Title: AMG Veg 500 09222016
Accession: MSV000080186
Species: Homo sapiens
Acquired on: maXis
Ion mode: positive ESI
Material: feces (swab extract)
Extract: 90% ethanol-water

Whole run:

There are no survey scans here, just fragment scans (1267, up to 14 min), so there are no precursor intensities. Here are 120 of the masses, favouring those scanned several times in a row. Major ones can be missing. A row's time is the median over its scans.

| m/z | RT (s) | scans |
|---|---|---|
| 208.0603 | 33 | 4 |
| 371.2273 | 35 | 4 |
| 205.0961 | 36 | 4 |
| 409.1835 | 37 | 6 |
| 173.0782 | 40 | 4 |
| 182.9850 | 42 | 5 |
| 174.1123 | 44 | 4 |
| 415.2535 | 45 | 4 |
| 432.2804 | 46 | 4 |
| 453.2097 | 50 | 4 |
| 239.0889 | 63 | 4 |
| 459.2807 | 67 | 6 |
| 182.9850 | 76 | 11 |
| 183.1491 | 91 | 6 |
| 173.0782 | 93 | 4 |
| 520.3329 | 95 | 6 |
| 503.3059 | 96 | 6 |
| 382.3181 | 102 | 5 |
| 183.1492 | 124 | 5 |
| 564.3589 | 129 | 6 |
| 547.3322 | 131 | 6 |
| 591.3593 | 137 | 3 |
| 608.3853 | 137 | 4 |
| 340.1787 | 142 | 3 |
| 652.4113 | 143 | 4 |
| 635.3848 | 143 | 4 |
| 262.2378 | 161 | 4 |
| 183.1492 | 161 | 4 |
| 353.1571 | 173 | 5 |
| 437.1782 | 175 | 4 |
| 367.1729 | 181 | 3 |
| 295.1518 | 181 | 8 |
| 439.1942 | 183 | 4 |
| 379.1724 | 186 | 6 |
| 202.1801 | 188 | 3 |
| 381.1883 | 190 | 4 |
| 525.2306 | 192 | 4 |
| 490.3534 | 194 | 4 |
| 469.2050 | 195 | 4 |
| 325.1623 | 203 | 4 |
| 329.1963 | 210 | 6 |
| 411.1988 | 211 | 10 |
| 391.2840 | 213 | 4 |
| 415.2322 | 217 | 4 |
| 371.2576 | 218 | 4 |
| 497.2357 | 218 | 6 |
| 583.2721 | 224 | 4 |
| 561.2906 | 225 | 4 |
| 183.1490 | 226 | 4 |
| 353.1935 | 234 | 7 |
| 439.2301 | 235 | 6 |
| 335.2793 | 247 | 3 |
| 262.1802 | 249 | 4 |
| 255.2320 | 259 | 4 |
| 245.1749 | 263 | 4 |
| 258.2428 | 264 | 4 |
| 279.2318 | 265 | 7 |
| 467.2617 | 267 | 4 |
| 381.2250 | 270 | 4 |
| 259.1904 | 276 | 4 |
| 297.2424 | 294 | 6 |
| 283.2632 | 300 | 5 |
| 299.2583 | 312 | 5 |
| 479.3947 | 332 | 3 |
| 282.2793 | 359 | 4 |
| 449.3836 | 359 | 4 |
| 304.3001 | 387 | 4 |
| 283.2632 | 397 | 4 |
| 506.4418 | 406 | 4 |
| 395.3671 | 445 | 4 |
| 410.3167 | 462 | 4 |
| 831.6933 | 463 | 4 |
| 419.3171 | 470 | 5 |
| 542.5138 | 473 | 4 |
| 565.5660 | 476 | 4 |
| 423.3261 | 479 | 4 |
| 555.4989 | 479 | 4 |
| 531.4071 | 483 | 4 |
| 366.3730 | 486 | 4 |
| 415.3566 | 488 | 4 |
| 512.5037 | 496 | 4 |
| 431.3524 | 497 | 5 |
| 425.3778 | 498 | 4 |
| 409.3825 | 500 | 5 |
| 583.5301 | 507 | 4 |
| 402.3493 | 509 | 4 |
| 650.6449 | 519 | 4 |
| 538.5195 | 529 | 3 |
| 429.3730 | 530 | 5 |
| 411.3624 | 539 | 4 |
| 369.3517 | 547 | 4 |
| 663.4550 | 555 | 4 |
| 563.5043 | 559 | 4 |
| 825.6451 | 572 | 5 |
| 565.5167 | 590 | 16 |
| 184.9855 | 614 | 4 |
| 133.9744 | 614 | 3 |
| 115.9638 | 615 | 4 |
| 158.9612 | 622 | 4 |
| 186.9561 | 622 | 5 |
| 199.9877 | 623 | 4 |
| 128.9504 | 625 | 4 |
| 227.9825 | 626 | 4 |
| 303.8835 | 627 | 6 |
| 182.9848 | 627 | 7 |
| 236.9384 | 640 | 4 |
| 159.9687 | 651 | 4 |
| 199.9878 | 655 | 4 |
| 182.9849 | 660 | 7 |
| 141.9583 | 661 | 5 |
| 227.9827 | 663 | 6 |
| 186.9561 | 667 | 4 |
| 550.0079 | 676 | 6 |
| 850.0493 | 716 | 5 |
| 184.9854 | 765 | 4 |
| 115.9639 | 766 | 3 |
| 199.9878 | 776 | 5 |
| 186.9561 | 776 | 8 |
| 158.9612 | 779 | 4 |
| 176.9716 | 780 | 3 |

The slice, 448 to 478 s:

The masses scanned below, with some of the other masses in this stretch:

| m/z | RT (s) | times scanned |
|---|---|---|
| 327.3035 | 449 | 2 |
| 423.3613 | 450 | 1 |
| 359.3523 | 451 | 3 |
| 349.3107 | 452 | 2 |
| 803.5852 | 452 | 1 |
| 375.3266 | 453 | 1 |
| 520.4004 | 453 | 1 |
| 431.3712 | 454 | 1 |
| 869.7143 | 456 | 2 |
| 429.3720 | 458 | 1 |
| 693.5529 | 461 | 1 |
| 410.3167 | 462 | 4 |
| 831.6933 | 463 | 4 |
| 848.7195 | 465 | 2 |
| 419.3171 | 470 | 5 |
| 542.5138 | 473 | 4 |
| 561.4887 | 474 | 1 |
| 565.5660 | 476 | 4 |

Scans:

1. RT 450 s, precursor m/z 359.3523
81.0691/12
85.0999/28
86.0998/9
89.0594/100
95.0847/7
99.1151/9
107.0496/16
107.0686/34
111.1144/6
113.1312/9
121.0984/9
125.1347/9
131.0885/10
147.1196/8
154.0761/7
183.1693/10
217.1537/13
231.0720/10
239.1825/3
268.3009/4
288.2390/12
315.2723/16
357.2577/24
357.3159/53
Tentative composition C22H47O3+.

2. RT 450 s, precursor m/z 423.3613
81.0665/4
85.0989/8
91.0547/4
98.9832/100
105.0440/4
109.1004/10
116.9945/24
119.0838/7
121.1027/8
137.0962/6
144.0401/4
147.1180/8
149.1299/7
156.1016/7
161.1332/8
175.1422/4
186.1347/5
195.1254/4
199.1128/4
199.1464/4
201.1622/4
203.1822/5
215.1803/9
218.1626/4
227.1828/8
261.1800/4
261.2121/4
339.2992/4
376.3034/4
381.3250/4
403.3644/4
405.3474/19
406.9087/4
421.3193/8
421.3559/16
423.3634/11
Small ions: 156.1016 C8H14NO2+, 137.0962 C9H13O+, 109.1004 C8H13+. Formula: undetermined. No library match.

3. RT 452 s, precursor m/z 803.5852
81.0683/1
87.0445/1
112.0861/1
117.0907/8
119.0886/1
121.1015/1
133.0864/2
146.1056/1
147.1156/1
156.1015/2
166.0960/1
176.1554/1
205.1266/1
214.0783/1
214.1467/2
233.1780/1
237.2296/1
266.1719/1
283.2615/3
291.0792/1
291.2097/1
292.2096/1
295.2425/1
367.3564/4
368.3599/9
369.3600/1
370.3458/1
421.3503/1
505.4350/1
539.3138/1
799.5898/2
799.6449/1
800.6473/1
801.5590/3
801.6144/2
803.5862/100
Small ions: 133.0864 C6H13O3+, 121.1015 C9H13+, 112.0861 C5H10N3+, 87.0445 C4H7O2+. Possible markers: 133.0864 (polyethylene glycol unit). Formula: undetermined. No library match.

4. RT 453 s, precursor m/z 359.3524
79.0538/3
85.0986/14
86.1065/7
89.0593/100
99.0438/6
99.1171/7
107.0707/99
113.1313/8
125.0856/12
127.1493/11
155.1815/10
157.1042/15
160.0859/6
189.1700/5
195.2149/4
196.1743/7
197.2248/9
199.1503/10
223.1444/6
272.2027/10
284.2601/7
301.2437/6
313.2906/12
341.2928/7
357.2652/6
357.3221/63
Ion C22H47O3+, likely [M+H]+ of C22H46O3; structure open. This scan alone may not settle the call.
Fragment ions:
99.1171: C7H15+
107.0707: C4H11O3+
Candidates for C22H46O3 [M+H]+, with the chance of each:
2-(2-octadecoxyethoxy)ethanol, CCCCCCCCCCCCCCCCCCOCCOCCO: 0.44
2-[2-(16-methylheptadecoxy)ethoxy]ethanol, CC(C)CCCCCCCCCCCCCCCOCCOCCO: 0.05
not listed: 0.51

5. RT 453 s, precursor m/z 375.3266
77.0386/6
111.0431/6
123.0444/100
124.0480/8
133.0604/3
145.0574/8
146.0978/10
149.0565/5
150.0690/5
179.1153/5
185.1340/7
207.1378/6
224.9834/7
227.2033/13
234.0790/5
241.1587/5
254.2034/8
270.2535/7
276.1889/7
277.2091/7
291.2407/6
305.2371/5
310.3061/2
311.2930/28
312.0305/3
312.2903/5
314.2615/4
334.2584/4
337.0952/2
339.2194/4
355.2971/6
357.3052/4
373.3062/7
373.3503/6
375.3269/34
Tentative composition C25H43O2+.
Fragment ions:
77.0386: C6H5+
111.0431: C6H7O2+
123.0444: C7H7O2+
207.1378: C13H19O2+
311.2930: C20H39O2+ loss of C5H4
375.3269: C25H43O2+ (precursor)

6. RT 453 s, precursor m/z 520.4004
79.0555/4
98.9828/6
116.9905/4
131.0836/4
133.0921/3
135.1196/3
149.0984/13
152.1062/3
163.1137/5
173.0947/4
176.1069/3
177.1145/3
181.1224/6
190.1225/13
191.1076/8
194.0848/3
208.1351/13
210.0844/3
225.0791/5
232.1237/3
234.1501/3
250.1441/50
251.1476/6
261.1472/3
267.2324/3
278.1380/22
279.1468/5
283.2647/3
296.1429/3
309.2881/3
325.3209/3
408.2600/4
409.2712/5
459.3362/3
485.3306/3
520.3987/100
Tentative composition C31H54NO5+.
Fragment ions:
152.1062: C9H14NO+
176.1069: C11H14NO+
181.1224: C11H17O2+
190.1225: C12H16NO+
250.1441: C14H20NO3+
261.1472: C16H21O3+
267.2324: C17H31O2+
278.1380: C15H20NO4+
279.1468: C15H21NO4+•
520.3987: C31H54NO5+ (precursor)

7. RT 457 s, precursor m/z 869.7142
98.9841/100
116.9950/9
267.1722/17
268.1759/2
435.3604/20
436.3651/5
Tentative composition C48H103O8P2+. Another ion of the same compound would help confirm this.
Fragment ions:
98.9841: H4O4P+
267.1722: C12H28O4P+

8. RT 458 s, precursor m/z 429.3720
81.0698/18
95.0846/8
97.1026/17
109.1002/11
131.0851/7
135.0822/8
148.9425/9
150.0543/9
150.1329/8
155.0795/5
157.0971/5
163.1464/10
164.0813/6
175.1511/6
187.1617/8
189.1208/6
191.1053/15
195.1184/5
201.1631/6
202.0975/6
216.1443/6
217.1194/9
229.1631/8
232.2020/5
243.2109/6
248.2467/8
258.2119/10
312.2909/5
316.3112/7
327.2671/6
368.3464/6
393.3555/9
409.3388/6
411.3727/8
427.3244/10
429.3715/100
Tentative composition C29H49O2+.

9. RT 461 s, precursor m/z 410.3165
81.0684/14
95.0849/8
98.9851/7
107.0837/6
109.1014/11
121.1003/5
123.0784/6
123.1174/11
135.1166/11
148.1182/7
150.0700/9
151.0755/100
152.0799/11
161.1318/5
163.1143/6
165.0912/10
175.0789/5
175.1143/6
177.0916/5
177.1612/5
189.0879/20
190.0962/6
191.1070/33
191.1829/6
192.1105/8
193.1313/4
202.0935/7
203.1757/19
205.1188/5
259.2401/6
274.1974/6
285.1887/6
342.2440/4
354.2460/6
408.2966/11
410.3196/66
Small ions: 165.0912 C10H13O2+, 161.1318 C12H17+, 151.0755 C9H11O2+, 135.1166 C10H15+, 123.1174 C9H15+, 109.1014 C8H13+, 95.0849 C7H11+. Formula: undetermined. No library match.

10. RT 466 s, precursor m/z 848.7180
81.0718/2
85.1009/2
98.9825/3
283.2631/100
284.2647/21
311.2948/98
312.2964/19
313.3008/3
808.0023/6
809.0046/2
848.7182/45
[M+NH4]+ of C48H94O10; a weak lead is CCCCCCCCCCCCCCCCCC(=O)OCCOCCOCCOCCOCCOCCOCCOC(=O)CCCCCCCCCCCCCCC or something close to it. Class: Glycerolipids.
Fragment ions:
283.2631: C18H35O2+
311.2948: C20H39O2+
848.7182: C48H98NO10+ (precursor)
Candidates for C48H94O10 [M+NH4]+, with the chance of each:
CCCCCCCCCCCCCCCCCC(=O)OCCOCCOCCOCCOCCOCCOCCOC(=O)CCCCCCCCCCCCCCC: 0.44
not listed: 0.56

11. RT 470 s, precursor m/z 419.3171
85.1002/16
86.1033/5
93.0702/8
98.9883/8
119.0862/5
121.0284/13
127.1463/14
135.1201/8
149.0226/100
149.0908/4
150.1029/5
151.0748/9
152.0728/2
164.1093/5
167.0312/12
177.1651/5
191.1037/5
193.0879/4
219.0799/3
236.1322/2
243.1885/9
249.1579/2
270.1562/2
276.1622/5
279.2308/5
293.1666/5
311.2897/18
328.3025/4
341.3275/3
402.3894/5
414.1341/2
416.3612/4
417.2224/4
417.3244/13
Tentative composition C26H43O4+. Class: Benzene and substituted derivatives.
Fragment ions:
85.1002: C6H13+
93.0702: C7H9+
119.0862: C9H11+
121.0284: C7H5O2+
149.0226: C8H5O3+
151.0748: C9H11O2+
279.2308: C18H31O2+
Candidates for C26H42O4 [M+H]+, with the chance of each:
Diisononyl phthalate, CC(C)CCCCCCOC(=O)c1ccccc1C(=O)OCCCCCCC(C)C: 0.26
not listed: 0.74

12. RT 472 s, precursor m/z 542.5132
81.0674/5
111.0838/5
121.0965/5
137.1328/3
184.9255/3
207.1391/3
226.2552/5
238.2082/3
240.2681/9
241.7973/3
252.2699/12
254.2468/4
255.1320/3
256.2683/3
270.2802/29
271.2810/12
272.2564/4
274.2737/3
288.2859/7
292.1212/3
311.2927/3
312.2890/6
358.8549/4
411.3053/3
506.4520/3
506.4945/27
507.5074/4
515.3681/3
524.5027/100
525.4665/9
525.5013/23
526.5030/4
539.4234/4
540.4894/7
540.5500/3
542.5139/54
Ion C33H68NO4+, likely [M+H]+ of C33H67NO4; structure open. Class: Sphingolipids. This scan alone may not settle the call.
Fragment ions:
240.2681: C16H34N+
254.2468: C16H32NO+
312.2890: C19H38NO2+
506.4945: C33H64NO2+ loss of 2 H2O
524.5027: C33H66NO3+ loss of H2O
542.5139: C33H68NO4+ (precursor)

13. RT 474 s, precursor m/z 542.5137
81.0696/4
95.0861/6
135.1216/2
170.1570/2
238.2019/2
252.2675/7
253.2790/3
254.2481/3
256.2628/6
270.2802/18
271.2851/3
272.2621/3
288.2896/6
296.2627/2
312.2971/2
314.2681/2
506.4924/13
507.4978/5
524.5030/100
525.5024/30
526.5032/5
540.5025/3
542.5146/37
Ion C33H68NO4+, likely [M+H]+ of C33H67NO4; structure open. Class: Sphingolipids.
Fragment ions:
81.0696: C6H9+
95.0861: C7H11+
252.2675: C17H34N+
256.2628: C16H34NO+
288.2896: C17H38NO2+
506.4924: C33H64NO2+ loss of 2 H2O
524.5030: C33H66NO3+ loss of H2O
542.5146: C33H68NO4+ (precursor)

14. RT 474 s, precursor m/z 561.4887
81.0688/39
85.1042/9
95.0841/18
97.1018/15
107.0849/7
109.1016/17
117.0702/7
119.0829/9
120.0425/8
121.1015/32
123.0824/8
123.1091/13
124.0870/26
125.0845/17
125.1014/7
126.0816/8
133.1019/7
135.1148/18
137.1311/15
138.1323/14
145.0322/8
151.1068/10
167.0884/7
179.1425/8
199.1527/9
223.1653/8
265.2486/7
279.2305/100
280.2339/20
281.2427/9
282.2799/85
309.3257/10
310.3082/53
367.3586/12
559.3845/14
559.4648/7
Tentative composition C36H65O4+.

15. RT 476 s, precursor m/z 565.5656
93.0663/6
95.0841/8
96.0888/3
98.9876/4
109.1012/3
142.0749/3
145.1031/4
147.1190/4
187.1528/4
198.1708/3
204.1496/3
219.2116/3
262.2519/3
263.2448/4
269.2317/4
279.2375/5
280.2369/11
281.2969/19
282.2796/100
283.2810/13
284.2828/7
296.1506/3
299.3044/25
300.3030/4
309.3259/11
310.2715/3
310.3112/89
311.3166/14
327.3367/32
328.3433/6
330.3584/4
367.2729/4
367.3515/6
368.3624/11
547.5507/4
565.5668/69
[M+H]+ of C36H72N2O2; a weak lead is N-[2-(hexadecanoylamino)ethyl]octadecanamide, CCCCCCCCCCCCCCCCCC(=O)NCCNC(=O)CCCCCCCCCCCCCCC or something close to it.
Fragment ions:
93.0663: C2H9N2O2+
282.2796: C18H36NO+
299.3044: C18H39N2O+
309.3259: C20H41N2+
310.3112: C20H40NO+
327.3367: C20H43N2O+
565.5668: C36H73N2O2+ (precursor)
Candidates for C36H72N2O2 [M+H]+, with the chance of each:
N-[2-(hexadecanoylamino)ethyl]octadecanamide, CCCCCCCCCCCCCCCCCC(=O)NCCNC(=O)CCCCCCCCCCCCCCC: 0.49
not listed: 0.51

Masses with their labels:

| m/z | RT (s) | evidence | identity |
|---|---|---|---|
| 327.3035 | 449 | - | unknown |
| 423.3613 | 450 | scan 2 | unknown |
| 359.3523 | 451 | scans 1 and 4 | probably C22H46O3 [M+H]+ |
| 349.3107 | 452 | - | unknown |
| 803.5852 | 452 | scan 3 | unknown |
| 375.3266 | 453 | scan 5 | tentatively C25H43O2+ |
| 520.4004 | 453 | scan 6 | tentatively C31H54NO5+ |
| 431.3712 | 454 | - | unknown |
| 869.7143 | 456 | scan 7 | tentatively C48H103O8P2+ |
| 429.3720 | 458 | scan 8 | tentatively C29H49O2+ |
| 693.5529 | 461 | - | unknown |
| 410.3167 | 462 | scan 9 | unknown |
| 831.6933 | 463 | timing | probably [M+H]+ of the molecule that gives 848.7195 (C48H94O10), usually a lab contaminant |
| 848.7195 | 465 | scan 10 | tentatively CCCCCCCCCCCCCCCCCC(=O)OCCOCCOCCOCCOCCOCCOCCOC(=O)CCCCCCCCCCCCCCC or an isomer, C48H94O10 [M+NH4]+, usually a lab contaminant |
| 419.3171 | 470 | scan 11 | tentatively C26H43O4+ |
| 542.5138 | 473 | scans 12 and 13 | probably C33H67NO4 [M+H]+ |
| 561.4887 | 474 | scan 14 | tentatively C36H65O4+ |
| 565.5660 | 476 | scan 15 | tentatively N-[2-(hexadecanoylamino)ethyl]octadecanamide or an isomer, C36H72N2O2 [M+H]+, usually a lab contaminant |

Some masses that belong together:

- At 465 s, 2 masses probably come from one molecule, tentatively CCCCCCCCCCCCCCCCCC(=O)OCCOCCOCCOCCOCCOCCOCCOC(=O)CCCCCCCCCCCCCCC or an isomer (C48H94O10), usually a lab contaminant: 848.7195 [M+NH4]+ and 831.6933 [M+H]+.